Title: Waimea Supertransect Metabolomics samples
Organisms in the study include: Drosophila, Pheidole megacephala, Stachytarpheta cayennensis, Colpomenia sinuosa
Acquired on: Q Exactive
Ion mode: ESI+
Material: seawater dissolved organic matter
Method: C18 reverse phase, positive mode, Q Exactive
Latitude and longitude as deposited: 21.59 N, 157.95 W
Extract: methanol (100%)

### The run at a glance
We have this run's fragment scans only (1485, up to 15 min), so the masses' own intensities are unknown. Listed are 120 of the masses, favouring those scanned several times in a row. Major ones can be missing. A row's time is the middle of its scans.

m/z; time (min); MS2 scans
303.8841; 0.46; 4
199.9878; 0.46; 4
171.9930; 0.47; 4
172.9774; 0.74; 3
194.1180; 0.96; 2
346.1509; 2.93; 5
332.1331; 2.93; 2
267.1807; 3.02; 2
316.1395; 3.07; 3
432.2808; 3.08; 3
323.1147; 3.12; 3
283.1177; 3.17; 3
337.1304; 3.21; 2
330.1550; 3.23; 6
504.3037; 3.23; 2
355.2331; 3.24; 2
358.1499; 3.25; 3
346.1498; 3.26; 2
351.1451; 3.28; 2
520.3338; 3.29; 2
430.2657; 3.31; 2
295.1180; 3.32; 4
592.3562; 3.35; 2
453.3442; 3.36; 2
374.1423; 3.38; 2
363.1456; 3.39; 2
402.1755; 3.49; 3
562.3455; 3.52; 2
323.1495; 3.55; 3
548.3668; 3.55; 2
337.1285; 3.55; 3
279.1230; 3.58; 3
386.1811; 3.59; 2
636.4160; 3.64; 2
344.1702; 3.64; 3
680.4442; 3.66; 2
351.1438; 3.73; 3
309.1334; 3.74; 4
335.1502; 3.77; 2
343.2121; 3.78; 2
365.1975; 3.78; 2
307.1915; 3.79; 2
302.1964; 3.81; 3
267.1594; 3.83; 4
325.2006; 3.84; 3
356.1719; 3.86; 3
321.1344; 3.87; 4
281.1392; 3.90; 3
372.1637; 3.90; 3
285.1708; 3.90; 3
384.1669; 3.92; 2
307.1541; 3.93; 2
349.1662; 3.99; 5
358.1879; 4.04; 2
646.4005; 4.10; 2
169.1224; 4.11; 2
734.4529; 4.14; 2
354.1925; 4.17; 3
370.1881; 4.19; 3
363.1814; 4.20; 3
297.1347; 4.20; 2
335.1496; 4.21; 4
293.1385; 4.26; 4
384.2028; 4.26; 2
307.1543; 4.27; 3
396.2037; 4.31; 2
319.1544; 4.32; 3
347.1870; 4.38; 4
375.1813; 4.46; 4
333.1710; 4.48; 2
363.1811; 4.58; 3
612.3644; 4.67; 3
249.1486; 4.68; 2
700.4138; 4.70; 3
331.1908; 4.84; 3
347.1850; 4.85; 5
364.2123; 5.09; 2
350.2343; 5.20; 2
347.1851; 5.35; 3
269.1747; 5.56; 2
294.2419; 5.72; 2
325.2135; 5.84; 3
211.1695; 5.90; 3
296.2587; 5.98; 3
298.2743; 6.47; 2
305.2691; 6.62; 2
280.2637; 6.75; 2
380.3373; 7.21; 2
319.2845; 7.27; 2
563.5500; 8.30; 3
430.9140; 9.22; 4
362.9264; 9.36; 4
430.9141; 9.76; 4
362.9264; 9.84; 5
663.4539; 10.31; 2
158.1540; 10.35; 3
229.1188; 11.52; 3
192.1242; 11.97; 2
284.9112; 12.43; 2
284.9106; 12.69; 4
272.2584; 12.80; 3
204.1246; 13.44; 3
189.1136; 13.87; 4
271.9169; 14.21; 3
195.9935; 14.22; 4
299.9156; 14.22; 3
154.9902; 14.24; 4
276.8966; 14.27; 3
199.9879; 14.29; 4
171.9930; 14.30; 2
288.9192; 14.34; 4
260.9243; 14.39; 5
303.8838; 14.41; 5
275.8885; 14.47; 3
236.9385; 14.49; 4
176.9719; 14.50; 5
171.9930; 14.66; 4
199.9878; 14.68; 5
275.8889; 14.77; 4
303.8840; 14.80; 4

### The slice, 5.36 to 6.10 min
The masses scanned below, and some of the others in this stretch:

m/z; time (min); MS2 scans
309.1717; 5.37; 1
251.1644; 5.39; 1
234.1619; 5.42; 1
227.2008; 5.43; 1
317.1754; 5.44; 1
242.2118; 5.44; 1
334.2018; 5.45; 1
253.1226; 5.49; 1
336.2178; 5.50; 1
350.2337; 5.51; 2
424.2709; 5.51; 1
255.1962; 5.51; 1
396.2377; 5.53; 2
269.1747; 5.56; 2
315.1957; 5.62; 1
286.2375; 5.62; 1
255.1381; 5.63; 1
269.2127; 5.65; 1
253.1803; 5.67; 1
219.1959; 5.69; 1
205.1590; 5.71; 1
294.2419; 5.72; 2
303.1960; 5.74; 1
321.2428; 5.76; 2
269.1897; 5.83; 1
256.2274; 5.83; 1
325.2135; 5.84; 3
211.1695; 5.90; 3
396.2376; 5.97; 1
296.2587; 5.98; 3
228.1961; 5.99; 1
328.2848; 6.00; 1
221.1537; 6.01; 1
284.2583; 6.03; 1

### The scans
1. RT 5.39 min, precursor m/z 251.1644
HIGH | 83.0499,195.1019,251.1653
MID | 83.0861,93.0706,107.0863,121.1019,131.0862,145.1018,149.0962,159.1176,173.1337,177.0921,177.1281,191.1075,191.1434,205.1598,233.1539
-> Ion C15H23O3+, likely [M+H]+ of C15H22O3; structure open.
Peak assignments: 83.0499: C5H7O+ loss of C10H16O2 | 83.0861: C6H11+ loss of C9H12O3 | 93.0706: C7H9+ loss of C8H14O3 | 107.0863: C8H11+ loss of C7H12O3 | 121.1019: C9H13+ loss of C6H10O3 | 131.0862: C10H11+ loss of C5H12O3 | 145.1018: C11H13+ loss of C4H10O3 | 149.0962: C10H13O+ loss of C5H10O2 | 159.1176: C12H15+ loss of C3H8O3 | 173.1337: C13H17+ loss of C2H6O3 | 177.0921: C11H13O2+ loss of C4H10O | 177.1281: C12H17O+ loss of C3H6O2 | 191.1075: C12H15O2+ loss of C3H8O | 191.1434: C13H19O+ loss of C2H4O2 | 195.1019: C11H15O3+ loss of C4H8 | 205.1598: C14H21O+ loss of CH2O2 | 233.1539: C15H21O2+ loss of H2O | 251.1653: C15H23O3+ precursor

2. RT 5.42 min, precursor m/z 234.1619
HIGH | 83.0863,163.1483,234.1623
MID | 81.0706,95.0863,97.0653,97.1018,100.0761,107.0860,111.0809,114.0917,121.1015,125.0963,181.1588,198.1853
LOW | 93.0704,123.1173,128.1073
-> Tentative composition C12H25ClNO+.
Peak assignments: 81.0706: C6H9+ | 83.0863: C6H11+ loss of C6H14ClNO | 93.0704: C7H9+ | 95.0863: C7H11+ | 97.0653: C6H9O+ | 97.1018: C7H13+ loss of C5H12ClNO | 100.0761: C5H10NO+ loss of C7H15Cl | 107.0860: C8H11+ | 111.0809: C7H11O+ | 114.0917: C6H12NO+ loss of C6H13Cl | 121.1015: C9H13+ | 123.1173: C9H15+ | 125.0963: C8H13O+ | 128.1073: C7H14NO+ loss of C5H11Cl | 198.1853: C12H24NO+ loss of HCl | 234.1623: C12H25ClNO+ precursor

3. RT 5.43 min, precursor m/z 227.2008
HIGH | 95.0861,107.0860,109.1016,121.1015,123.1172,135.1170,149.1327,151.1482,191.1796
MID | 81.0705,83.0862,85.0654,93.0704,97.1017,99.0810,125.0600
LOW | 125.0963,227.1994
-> The ion is C14H27O2+.
Peak assignments: 81.0705: C6H9+ loss of C8H18O2 | 83.0862: C6H11+ loss of C8H16O2 | 85.0654: C5H9O+ loss of C9H18O | 93.0704: C7H9+ | 95.0861: C7H11+ loss of C7H16O2 | 97.1017: C7H13+ loss of C7H14O2 | 99.0810: C6H11O+ loss of C8H16O | 107.0860: C8H11+ | 109.1016: C8H13+ loss of C6H14O2 | 121.1015: C9H13+ | 123.1172: C9H15+ loss of C5H12O2 | 125.0963: C8H13O+ loss of C6H14O | 149.1327: C11H17+ | 151.1482: C11H19+ loss of C3H8O2 | 191.1796: C14H23+ loss of 2 H2O | 227.1994: C14H27O2+ precursor

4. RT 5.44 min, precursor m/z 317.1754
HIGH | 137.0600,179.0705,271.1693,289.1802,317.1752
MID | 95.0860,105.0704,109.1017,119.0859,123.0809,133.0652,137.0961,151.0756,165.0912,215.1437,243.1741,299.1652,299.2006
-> The ion is C19H25O4+.
Peak assignments: 95.0860: C7H11+ | 105.0704: C8H9+ | 109.1017: C8H13+ | 119.0859: C9H11+ loss of C10H14O4 | 123.0809: C8H11O+ loss of C11H14O3 | 133.0652: C9H9O+ loss of C10H16O3 | 137.0600: C8H9O2+ loss of C11H16O2 | 137.0961: C9H13O+ loss of C10H12O3 | 151.0756: C9H11O2+ loss of C10H14O2 | 165.0912: C10H13O2+ loss of C9H12O2 | 179.0705: C10H11O3+ loss of C9H14O | 215.1437: C15H19O+ loss of C4H6O3 | 271.1693: C18H23O2+ loss of CH2O2 | 289.1802: C18H25O3+ loss of CO | 299.1652: C19H23O3+ loss of H2O | 317.1752: C19H25O4+ precursor

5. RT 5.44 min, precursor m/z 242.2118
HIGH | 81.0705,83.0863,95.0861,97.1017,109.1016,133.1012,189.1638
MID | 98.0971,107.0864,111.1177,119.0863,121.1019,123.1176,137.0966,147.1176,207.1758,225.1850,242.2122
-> The ion is C14H28NO2+.
Peak assignments: 81.0705: C6H9+ loss of C8H19NO2 | 83.0863: C6H11+ loss of C8H17NO2 | 95.0861: C7H11+ loss of C7H17NO2 | 97.1017: C7H13+ loss of C7H15NO2 | 98.0971: C6H12N+ loss of C8H16O2 | 107.0864: C8H11+ | 109.1016: C8H13+ loss of C6H15NO2 | 111.1177: C8H15+ loss of C6H13NO2 | 119.0863: C9H11+ | 121.1019: C9H13+ | 123.1176: C9H15+ loss of C5H13NO2 | 133.1012: C10H13+ | 147.1176: C11H15+ | 189.1638: C14H21+ loss of 2 H2O + NH3 | 207.1758: C14H23O+ loss of H2O + NH3 | 225.1850: C14H25O2+ loss of NH3 | 242.2122: C14H28NO2+ precursor

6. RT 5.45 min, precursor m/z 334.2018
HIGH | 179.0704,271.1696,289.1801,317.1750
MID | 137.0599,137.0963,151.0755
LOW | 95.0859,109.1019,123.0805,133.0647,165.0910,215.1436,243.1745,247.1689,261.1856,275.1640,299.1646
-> Ion C19H28NO4+, likely [M+NH4]+ of C19H24O4; structure open.
Peak assignments: 109.1019: C8H13+ | 123.0805: C8H11O+ | 133.0647: C9H9O+ | 137.0599: C8H9O2+ loss of C11H19NO2 | 137.0963: C9H13O+ loss of C10H15NO3 | 151.0755: C9H11O2+ loss of C10H17NO2 | 165.0910: C10H13O2+ loss of C9H15NO2 | 179.0704: C10H11O3+ loss of C9H17NO | 243.1745: C17H23O+ loss of C2H5NO3 | 271.1696: C18H23O2+ loss of CH5NO2 | 289.1801: C18H25O3+ loss of CH3NO | 299.1646: C19H23O3+ loss of H2O + NH3 | 317.1750: C19H25O4+ loss of NH3

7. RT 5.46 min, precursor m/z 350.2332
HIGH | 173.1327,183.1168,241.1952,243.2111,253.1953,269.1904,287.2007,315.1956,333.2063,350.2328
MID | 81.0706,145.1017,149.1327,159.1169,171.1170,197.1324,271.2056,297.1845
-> Ion C20H32NO4+, likely [M+NH4]+ of C20H28O4; structure open.
Peak assignments: 81.0706: C6H9+ | 145.1017: C11H13+ | 149.1327: C11H17+ | 159.1169: C12H15+ loss of C8H17NO4 | 171.1170: C13H15+ loss of C7H17NO4 | 173.1327: C13H17+ loss of C7H15NO4 | 183.1168: C14H15+ | 241.1952: C18H25+ loss of C2H7NO4 | 243.2111: C18H27+ loss of C2H5NO4 | 253.1953: C19H25+ | 269.1904: C19H25O+ | 271.2056: C19H27O+ loss of CH5NO3 | 287.2007: C19H27O2+ loss of CH5NO2 | 315.1956: C20H27O3+ loss of H2O + NH3 | 333.2063: C20H29O4+ loss of NH3 | 350.2328: C20H32NO4+ precursor

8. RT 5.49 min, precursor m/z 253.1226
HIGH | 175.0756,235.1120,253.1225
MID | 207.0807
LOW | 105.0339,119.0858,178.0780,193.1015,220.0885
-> Ion C17H17O2+, likely [M+H]+ of C17H16O2; structure open.
Peak assignments: 105.0339: C7H5O+ loss of C10H12O | 175.0756: C11H11O2+ loss of C6H6 | 207.0807: C15H11O+ loss of C2H6O | 235.1120: C17H15O+ loss of H2O | 253.1225: C17H17O2+ precursor

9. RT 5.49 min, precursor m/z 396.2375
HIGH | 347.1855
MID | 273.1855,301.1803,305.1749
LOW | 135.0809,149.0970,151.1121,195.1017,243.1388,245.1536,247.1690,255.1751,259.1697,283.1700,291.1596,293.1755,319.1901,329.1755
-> Ion C21H34NO6+, likely [M+NH4]+ of C21H30O6; structure open.
Peak assignments: 195.1017: C11H15O3+ | 273.1855: C18H25O2+ loss of C3H9NO4 | 283.1700: C19H23O2+ | 293.1755: C17H25O4+ loss of C4H9NO2 | 301.1803: C19H25O3+ | 305.1749: C18H25O4+ loss of C3H9NO2 | 347.1855: C20H27O5+

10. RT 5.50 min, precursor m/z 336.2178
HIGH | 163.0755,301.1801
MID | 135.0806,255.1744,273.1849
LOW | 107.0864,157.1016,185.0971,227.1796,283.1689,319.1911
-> Ion C19H30NO4+, likely [M+NH4]+ of C19H26O4; structure open.
Peak assignments: 135.0806: C9H11O+ | 157.1016: C12H13+ loss of C7H17NO4 | 163.0755: C10H11O2+ loss of C9H19NO2 | 227.1796: C17H23+ loss of C2H7NO4 | 255.1744: C18H23O+ | 273.1849: C18H25O2+ loss of CH5NO2 | 301.1801: C19H25O3+ loss of H2O + NH3
Possible structures for C19H26O4 [M+NH4]+ (probability): CC1CCC2C(C)CC3C4C(C)(C)OC(=O)C4(C)C(=O)C23C1=O, p=14% | something else, p=86%

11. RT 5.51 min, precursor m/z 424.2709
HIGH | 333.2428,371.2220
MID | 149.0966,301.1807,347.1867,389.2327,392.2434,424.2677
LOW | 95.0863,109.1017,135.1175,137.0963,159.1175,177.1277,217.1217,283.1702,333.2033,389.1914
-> Formula candidates: C23H38NO6+, score 0.25. By mass alone: 159.1175 C12H15+, 135.1175 C10H15+, 109.1017 C8H13+.

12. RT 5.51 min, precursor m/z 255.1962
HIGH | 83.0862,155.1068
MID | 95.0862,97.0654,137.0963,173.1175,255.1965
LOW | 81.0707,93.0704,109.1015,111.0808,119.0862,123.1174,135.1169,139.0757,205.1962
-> The ion is C15H27O3+.
Peak assignments: 83.0862: C6H11+ loss of C9H16O3 | 93.0704: C7H9+ loss of C8H18O3 | 95.0862: C7H11+ loss of C8H16O3 | 97.0654: C6H9O+ loss of C9H18O2 | 109.1015: C8H13+ loss of C7H14O3 | 111.0808: C7H11O+ loss of C8H16O2 | 137.0963: C9H13O+ loss of C6H14O2 | 155.1068: C9H15O2+ loss of C6H12O | 173.1175: C9H17O3+ loss of C6H10 | 255.1965: C15H27O3+ precursor

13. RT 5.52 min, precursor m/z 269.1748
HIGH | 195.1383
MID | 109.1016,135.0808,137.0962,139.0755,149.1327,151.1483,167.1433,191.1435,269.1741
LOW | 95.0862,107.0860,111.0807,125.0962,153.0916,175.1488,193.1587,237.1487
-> Ion C15H25O4+, likely [M+H]+ of C15H24O4; structure open.
Peak assignments: 95.0862: C7H11+ loss of C8H14O4 | 107.0860: C8H11+ loss of C7H14O4 | 109.1016: C8H13+ loss of C7H12O4 | 111.0807: C7H11O+ loss of C8H14O3 | 125.0962: C8H13O+ loss of C7H12O3 | 135.0808: C9H11O+ loss of C6H14O3 | 137.0962: C9H13O+ loss of C6H12O3 | 139.0755: C8H11O2+ loss of C7H14O2 | 149.1327: C11H17+ loss of C4H8O4 | 151.1483: C11H19+ loss of C4H6O4 | 167.1433: C11H19O+ loss of C4H6O3 | 191.1435: C13H19O+ loss of C2H6O3 | 193.1587: C13H21O+ loss of C2H4O3 | 195.1383: C12H19O2+ loss of C3H6O2 | 269.1741: C15H25O4+ precursor

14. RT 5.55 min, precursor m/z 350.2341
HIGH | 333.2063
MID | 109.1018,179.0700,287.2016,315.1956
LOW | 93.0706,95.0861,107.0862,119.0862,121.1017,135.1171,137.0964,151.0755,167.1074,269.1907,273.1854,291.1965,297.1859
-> Ion C20H32NO4+, likely [M+NH4]+ of C20H28O4; structure open. A better scan would help confirm this.
Peak assignments: 93.0706: C7H9+ | 95.0861: C7H11+ | 107.0862: C8H11+ | 109.1018: C8H13+ | 119.0862: C9H11+ | 121.1017: C9H13+ | 135.1171: C10H15+ | 137.0964: C9H13O+ | 151.0755: C9H11O2+ loss of C11H21NO2 | 167.1074: C10H15O2+ loss of C10H17NO2 | 269.1907: C19H25O+ | 273.1854: C18H25O2+ loss of C2H7NO2 | 287.2016: C19H27O2+ loss of CH5NO2 | 291.1965: C18H27O3+ loss of C2H5NO | 297.1859: C20H25O2+ loss of 2 H2O + NH3 | 315.1956: C20H27O3+ loss of H2O + NH3 | 333.2063: C20H29O4+ loss of NH3

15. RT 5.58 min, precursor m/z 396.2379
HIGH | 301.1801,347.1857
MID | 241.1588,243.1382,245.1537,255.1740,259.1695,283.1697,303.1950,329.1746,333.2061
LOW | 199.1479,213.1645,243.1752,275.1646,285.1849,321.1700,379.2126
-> Ion C21H34NO6+, likely [M+NH4]+ of C21H30O6; structure open.
Peak assignments: 213.1645: C16H21+ loss of C5H13NO6 | 243.1752: C17H23O+ loss of C4H11NO5 | 245.1537: C16H21O2+ loss of C5H13NO4 | 259.1695: C17H23O2+ loss of C4H11NO4 | 275.1646: C17H23O3+ loss of C4H11NO3 | 283.1697: C19H23O2+ | 285.1849: C19H25O2+ | 301.1801: C19H25O3+ | 321.1700: C18H25O5+ loss of C3H9NO | 333.2061: C20H29O4+ loss of CH5NO2 | 347.1857: C20H27O5+ | 379.2126: C21H31O6+ loss of NH3

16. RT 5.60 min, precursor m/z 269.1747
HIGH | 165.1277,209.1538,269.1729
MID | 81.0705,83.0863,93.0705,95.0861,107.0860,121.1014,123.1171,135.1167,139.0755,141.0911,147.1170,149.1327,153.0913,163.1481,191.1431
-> The ion is C15H25O4+.
Peak assignments: 81.0705: C6H9+ loss of C9H16O4 | 83.0863: C6H11+ loss of C9H14O4 | 93.0705: C7H9+ loss of C8H16O4 | 95.0861: C7H11+ loss of C8H14O4 | 107.0860: C8H11+ loss of C7H14O4 | 121.1014: C9H13+ loss of C6H12O4 | 123.1171: C9H15+ loss of C6H10O4 | 135.1167: C10H15+ loss of C5H10O4 | 139.0755: C8H11O2+ loss of C7H14O2 | 141.0911: C8H13O2+ loss of C7H12O2 | 147.1170: C11H15+ loss of C4H10O4 | 149.1327: C11H17+ loss of C4H8O4 | 153.0913: C9H13O2+ loss of C6H12O2 | 163.1481: C12H19+ loss of C3H6O4 | 165.1277: C11H17O+ loss of C4H8O3 | 191.1431: C13H19O+ loss of C2H6O3 | 209.1538: C13H21O2+ loss of C2H4O2 | 269.1729: C15H25O4+ precursor

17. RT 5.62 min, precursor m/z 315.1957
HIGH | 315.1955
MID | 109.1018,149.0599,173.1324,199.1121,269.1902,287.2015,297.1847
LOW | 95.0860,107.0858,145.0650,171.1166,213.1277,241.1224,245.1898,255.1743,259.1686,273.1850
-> The ion is C20H27O3+.
Peak assignments: 95.0860: C7H11+ | 107.0858: C8H11+ | 109.1018: C8H13+ | 145.0650: C10H9O+ loss of C10H18O2 | 149.0599: C9H9O2+ loss of C11H18O | 171.1166: C13H15+ loss of C7H12O3 | 173.1324: C13H17+ loss of C7H10O3 | 199.1121: C14H15O+ loss of C6H12O2 | 213.1277: C15H17O+ loss of C5H10O2 | 241.1224: C16H17O2+ loss of C4H10O | 255.1743: C18H23O+ loss of C2H4O2 | 269.1902: C19H25O+ loss of CH2O2 | 273.1850: C18H25O2+ loss of C2H2O | 287.2015: C19H27O2+ loss of CO | 315.1955: C20H27O3+ precursor

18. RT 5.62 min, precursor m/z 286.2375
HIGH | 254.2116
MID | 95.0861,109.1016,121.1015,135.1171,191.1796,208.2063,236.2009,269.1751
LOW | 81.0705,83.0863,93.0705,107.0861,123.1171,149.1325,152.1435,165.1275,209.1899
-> Ion C16H32NO3+, likely [M+H]+ of C16H31NO3; structure open.
Peak assignments: 81.0705: C6H9+ | 83.0863: C6H11+ | 93.0705: C7H9+ | 95.0861: C7H11+ loss of C9H21NO3 | 107.0861: C8H11+ | 109.1016: C8H13+ loss of C8H19NO3 | 121.1015: C9H13+ | 123.1171: C9H15+ loss of C7H17NO3 | 135.1171: C10H15+ | 149.1325: C11H17+ | 152.1435: C10H18N+ loss of C6H14O3 | 191.1796: C14H23+ | 208.2063: C14H26N+ loss of C2H6O3 | 209.1899: C14H25O+ loss of C2H7NO2 | 236.2009: C15H26NO+ | 254.2116: C15H28NO2+ loss of CH4O

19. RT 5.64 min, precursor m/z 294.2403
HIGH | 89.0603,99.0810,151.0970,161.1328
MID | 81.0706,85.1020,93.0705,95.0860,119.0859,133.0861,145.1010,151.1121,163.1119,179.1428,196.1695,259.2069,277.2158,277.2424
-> Tentative composition C18H32NO2+.
Peak assignments: 81.0706: C6H9+ | 85.1020: C6H13+ | 93.0705: C7H9+ | 95.0860: C7H11+ loss of C11H21NO2 | 99.0810: C6H11O+ loss of C12H21NO | 119.0859: C9H11+ loss of C9H21NO2 | 145.1010: C11H13+ | 151.1121: C10H15O+ loss of C8H17NO | 161.1328: C12H17+ loss of C6H15NO2 | 163.1119: C11H15O+ loss of C7H17NO | 196.1695: C12H22NO+ loss of C6H10O | 259.2069: C18H27O+ loss of H2O + NH3 | 277.2424: C18H31NO+•

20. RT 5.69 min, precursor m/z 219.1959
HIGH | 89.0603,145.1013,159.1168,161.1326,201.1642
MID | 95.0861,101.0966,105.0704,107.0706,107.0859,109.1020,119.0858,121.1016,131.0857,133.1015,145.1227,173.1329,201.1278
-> Ion C12H27O3+, likely [M+H]+ of C12H26O3; structure open. Much of the strong signal is not assigned to this ion.

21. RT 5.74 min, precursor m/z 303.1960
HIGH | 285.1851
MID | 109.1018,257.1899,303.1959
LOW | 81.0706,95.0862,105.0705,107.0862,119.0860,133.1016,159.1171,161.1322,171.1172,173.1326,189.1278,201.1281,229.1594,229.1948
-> The ion is C19H27O3+.
Peak assignments: 81.0706: C6H9+ | 95.0862: C7H11+ | 109.1018: C8H13+ loss of C11H14O3 | 119.0860: C9H11+ loss of C10H16O3 | 159.1171: C12H15+ loss of C7H12O3 | 173.1326: C13H17+ loss of C6H10O3 | 189.1278: C13H17O+ loss of C6H10O2 | 229.1594: C16H21O+ loss of C3H6O2 | 257.1899: C18H25O+ loss of CH2O2 | 285.1851: C19H25O2+ loss of H2O | 303.1959: C19H27O3+ precursor
Possible structures for C19H26O3 [M+H]+ (probability): caribenol A, CC1=CC2CC(C)C3CCC(C)C4=C3C(O)(OC4=O)C2(C)C1, p=7% | C=CC1(C)CCC2(C=O)C3=CC(=O)OC3C(C)(C)CCC2C1, p=7% | something else, p=86%

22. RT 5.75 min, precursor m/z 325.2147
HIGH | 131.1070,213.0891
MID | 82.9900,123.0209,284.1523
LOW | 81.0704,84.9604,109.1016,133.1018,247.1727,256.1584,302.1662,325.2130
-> Tentative composition C15H34O5P+.
Peak assignments: 82.9900: H4O3P+ | 109.1016: C8H13+ | 123.0209: C3H8O3P+ | 131.1070: C7H15O2+ loss of C8H19O3P | 133.1018: C10H13+ | 213.0891: C7H18O5P+ loss of C8H16 | 325.2130: C15H34O5P+ precursor

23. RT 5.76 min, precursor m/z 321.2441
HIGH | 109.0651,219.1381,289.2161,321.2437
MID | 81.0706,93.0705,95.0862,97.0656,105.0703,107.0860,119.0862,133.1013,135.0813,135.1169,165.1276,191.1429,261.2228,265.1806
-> The ion is C20H33O3+.
Peak assignments: 81.0706: C6H9+ | 93.0705: C7H9+ | 95.0862: C7H11+ | 97.0656: C6H9O+ | 105.0703: C8H9+ | 107.0860: C8H11+ | 109.0651: C7H9O+ | 119.0862: C9H11+ | 133.1013: C10H13+ loss of C10H20O3 | 135.0813: C9H11O+ loss of C11H22O2 | 135.1169: C10H15+ loss of C10H18O3 | 165.1276: C11H17O+ loss of C9H16O2 | 219.1381: C14H19O2+ loss of C6H14O | 261.2228: C18H29O+ loss of C2H4O2 | 265.1806: C16H25O3+ loss of C4H8 | 321.2437: C20H33O3+ precursor

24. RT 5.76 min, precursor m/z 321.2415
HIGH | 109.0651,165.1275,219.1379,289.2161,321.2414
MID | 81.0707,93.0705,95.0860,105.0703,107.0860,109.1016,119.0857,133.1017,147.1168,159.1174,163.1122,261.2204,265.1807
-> Neutral losses: CH4O to 289.2161, C2H4O2 to 261.2204. By mass alone: 159.1174 C12H15+, 147.1168 C11H15+, 133.1017 C10H13+, 119.0857 C9H11+, 109.1016 C8H13+, 107.0860 C8H11+, 105.0703 C8H9+, 95.0860 C7H11+, 93.0705 C7H9+, 81.0707 C6H9+.

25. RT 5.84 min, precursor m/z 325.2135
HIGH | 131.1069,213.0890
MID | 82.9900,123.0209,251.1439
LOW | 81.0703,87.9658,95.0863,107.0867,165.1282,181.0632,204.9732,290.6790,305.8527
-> Tentative composition C15H34O5P+.
Peak assignments: 81.0703: C6H9+ | 82.9900: H4O3P+ | 95.0863: C7H11+ | 107.0867: C8H11+ | 123.0209: C3H8O3P+ | 131.1069: C7H15O2+ loss of C8H19O3P | 165.1282: C11H17O+ | 181.0632: C6H14O4P+ loss of C9H20O | 213.0890: C7H18O5P+ loss of C8H16

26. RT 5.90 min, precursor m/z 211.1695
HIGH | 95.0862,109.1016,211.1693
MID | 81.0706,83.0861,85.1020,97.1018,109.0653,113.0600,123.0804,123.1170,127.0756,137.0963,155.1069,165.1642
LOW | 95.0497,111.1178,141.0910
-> Ion C13H23O2+, likely [M+H]+ of C13H22O2; structure open.
Peak assignments: 81.0706: C6H9+ loss of C7H14O2 | 83.0861: C6H11+ loss of C7H12O2 | 85.1020: C6H13+ loss of C7H10O2 | 95.0497: C6H7O+ loss of C7H16O | 95.0862: C7H11+ loss of C6H12O2 | 97.1018: C7H13+ loss of C6H10O2 | 109.0653: C7H9O+ loss of C6H14O | 109.1016: C8H13+ loss of C5H10O2 | 111.1178: C8H15+ loss of C5H8O2 | 113.0600: C6H9O2+ loss of C7H14 | 123.0804: C8H11O+ loss of C5H12O | 123.1170: C9H15+ loss of C4H8O2 | 127.0756: C7H11O2+ loss of C6H12 | 137.0963: C9H13O+ loss of C4H10O | 141.0910: C8H13O2+ loss of C5H10 | 155.1069: C9H15O2+ loss of C4H8 | 165.1642: C12H21+ loss of CH2O2 | 211.1693: C13H23O2+ precursor

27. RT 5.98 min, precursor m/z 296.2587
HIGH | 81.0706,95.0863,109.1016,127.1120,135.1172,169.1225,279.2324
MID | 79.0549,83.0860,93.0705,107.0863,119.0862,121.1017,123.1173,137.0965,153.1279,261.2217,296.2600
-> The ion is C18H34NO2+.
Peak assignments: 79.0549: C6H7+ | 81.0706: C6H9+ | 83.0860: C6H11+ | 93.0705: C7H9+ | 95.0863: C7H11+ | 107.0863: C8H11+ loss of C10H23NO2 | 109.1016: C8H13+ loss of C10H21NO2 | 119.0862: C9H11+ | 121.1017: C9H13+ loss of C9H21NO2 | 123.1173: C9H15+ loss of C9H19NO2 | 127.1120: C8H15O+ loss of C10H19NO | 135.1172: C10H15+ loss of C8H19NO2 | 137.0965: C9H13O+ loss of C9H21NO | 153.1279: C10H17O+ loss of C8H17NO | 169.1225: C10H17O2+ loss of C8H17N | 261.2217: C18H29O+ loss of H2O + NH3 | 279.2324: C18H31O2+ loss of NH3 | 296.2600: C18H34NO2+ precursor

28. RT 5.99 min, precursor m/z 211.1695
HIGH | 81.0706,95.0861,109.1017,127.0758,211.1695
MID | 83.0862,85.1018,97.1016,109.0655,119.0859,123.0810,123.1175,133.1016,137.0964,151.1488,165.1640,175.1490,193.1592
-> The ion is C13H23O2+.
Peak assignments: 81.0706: C6H9+ loss of C7H14O2 | 83.0862: C6H11+ loss of C7H12O2 | 85.1018: C6H13+ loss of C7H10O2 | 95.0861: C7H11+ loss of C6H12O2 | 97.1016: C7H13+ loss of C6H10O2 | 109.0655: C7H9O+ loss of C6H14O | 109.1017: C8H13+ loss of C5H10O2 | 123.0810: C8H11O+ loss of C5H12O | 123.1175: C9H15+ loss of C4H8O2 | 127.0758: C7H11O2+ loss of C6H12 | 133.1016: C10H13+ | 137.0964: C9H13O+ loss of C4H10O | 151.1488: C11H19+ loss of C2H4O2 | 165.1640: C12H21+ loss of CH2O2 | 175.1490: C13H19+ loss of 2 H2O | 193.1592: C13H21O+ loss of H2O | 211.1695: C13H23O2+ precursor

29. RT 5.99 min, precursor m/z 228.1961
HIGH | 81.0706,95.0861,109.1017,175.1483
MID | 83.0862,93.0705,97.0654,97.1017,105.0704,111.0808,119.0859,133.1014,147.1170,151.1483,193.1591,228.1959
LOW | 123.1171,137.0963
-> The ion is C13H26NO2+.
Peak assignments: 81.0706: C6H9+ loss of C7H17NO2 | 83.0862: C6H11+ loss of C7H15NO2 | 93.0705: C7H9+ | 95.0861: C7H11+ loss of C6H15NO2 | 97.0654: C6H9O+ loss of C7H17NO | 97.1017: C7H13+ loss of C6H13NO2 | 105.0704: C8H9+ | 109.1017: C8H13+ loss of C5H13NO2 | 111.0808: C7H11O+ loss of C6H15NO | 119.0859: C9H11+ | 123.1171: C9H15+ loss of C4H11NO2 | 133.1014: C10H13+ | 147.1170: C11H15+ | 151.1483: C11H19+ loss of C2H7NO2 | 175.1483: C13H19+ loss of 2 H2O + NH3 | 193.1591: C13H21O+ loss of H2O + NH3 | 228.1959: C13H26NO2+ precursor

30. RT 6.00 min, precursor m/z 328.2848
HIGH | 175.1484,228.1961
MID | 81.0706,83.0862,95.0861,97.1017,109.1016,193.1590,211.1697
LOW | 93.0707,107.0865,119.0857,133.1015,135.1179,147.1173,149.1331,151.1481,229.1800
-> The ion is C19H38NO3+. A better scan would help confirm this.
Peak assignments: 81.0706: C6H9+ | 83.0862: C6H11+ | 95.0861: C7H11+ | 97.1017: C7H13+ | 109.1016: C8H13+ | 119.0857: C9H11+ | 133.1015: C10H13+ | 147.1173: C11H15+ | 151.1481: C11H19+ loss of C8H19NO3 | 175.1484: C13H19+ | 211.1697: C13H23O2+ loss of C6H15NO | 228.1961: C13H26NO2+ loss of C6H12O | 229.1800: C13H25O3+ loss of C6H13N

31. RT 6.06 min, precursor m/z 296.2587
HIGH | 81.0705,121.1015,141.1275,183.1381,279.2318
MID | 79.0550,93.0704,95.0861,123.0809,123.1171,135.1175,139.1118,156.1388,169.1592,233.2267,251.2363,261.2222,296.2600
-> The ion is C18H34NO2+.
Peak assignments: 79.0550: C6H7+ | 81.0705: C6H9+ | 93.0704: C7H9+ | 95.0861: C7H11+ | 121.1015: C9H13+ loss of C9H21NO2 | 123.0809: C8H11O+ loss of C10H23NO | 123.1171: C9H15+ loss of C9H19NO2 | 135.1175: C10H15+ loss of C8H19NO2 | 139.1118: C9H15O+ loss of C9H19NO | 141.1275: C9H17O+ loss of C9H17NO | 156.1388: C9H18NO+ loss of C9H16O | 169.1592: C11H21O+ loss of C7H13NO | 183.1381: C11H19O2+ loss of C7H15N | 233.2267: C17H29+ loss of CH5NO2 | 261.2222: C18H29O+ loss of H2O + NH3 | 279.2318: C18H31O2+ loss of NH3 | 296.2600: C18H34NO2+ precursor

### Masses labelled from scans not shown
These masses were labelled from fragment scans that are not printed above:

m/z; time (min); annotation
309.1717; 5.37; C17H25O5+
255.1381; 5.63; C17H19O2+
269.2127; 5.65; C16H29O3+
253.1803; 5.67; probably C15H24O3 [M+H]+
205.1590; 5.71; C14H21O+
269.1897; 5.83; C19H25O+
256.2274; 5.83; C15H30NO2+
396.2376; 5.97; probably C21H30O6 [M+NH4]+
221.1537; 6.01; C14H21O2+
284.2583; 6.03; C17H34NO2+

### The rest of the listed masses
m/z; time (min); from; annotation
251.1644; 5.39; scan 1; probably C15H22O3 [M+H]+
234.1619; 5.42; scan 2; tentatively C12H25ClNO+
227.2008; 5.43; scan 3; C14H27O2+
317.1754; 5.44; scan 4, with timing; probably [M+H]+ of the molecule that gives 334.2018 (C19H24O4)
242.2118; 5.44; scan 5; C14H28NO2+
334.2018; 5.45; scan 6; probably C19H24O4 [M+NH4]+
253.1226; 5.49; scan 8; probably C17H16O2 [M+H]+
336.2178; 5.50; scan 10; probably C19H26O4 [M+NH4]+
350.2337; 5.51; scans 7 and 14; probably C20H28O4 [M+NH4]+
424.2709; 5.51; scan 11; unassigned
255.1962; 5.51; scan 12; C15H27O3+
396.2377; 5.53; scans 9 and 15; probably C21H30O6 [M+NH4]+
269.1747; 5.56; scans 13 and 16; probably C15H24O4 [M+H]+
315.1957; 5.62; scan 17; C20H27O3+
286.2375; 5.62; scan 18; probably C16H31NO3 [M+H]+
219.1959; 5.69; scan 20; probably C12H26O3 [M+H]+ (the spectrum may be mixed)
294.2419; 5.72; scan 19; tentatively C18H32NO2+
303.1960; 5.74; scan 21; C19H27O3+
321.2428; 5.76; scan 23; C20H33O3+
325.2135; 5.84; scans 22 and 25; tentatively C15H34O5P+
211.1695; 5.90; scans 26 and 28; probably C13H22O2 [M+H]+
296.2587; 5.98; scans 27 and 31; C18H34NO2+
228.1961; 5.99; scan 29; C13H26NO2+
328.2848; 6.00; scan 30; probably C19H38NO3+

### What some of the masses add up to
- At 5.45 min, 2 masses probably come from one molecule, C19H24O4: 334.2018 [M+NH4]+ and 317.1754 [M+H]+.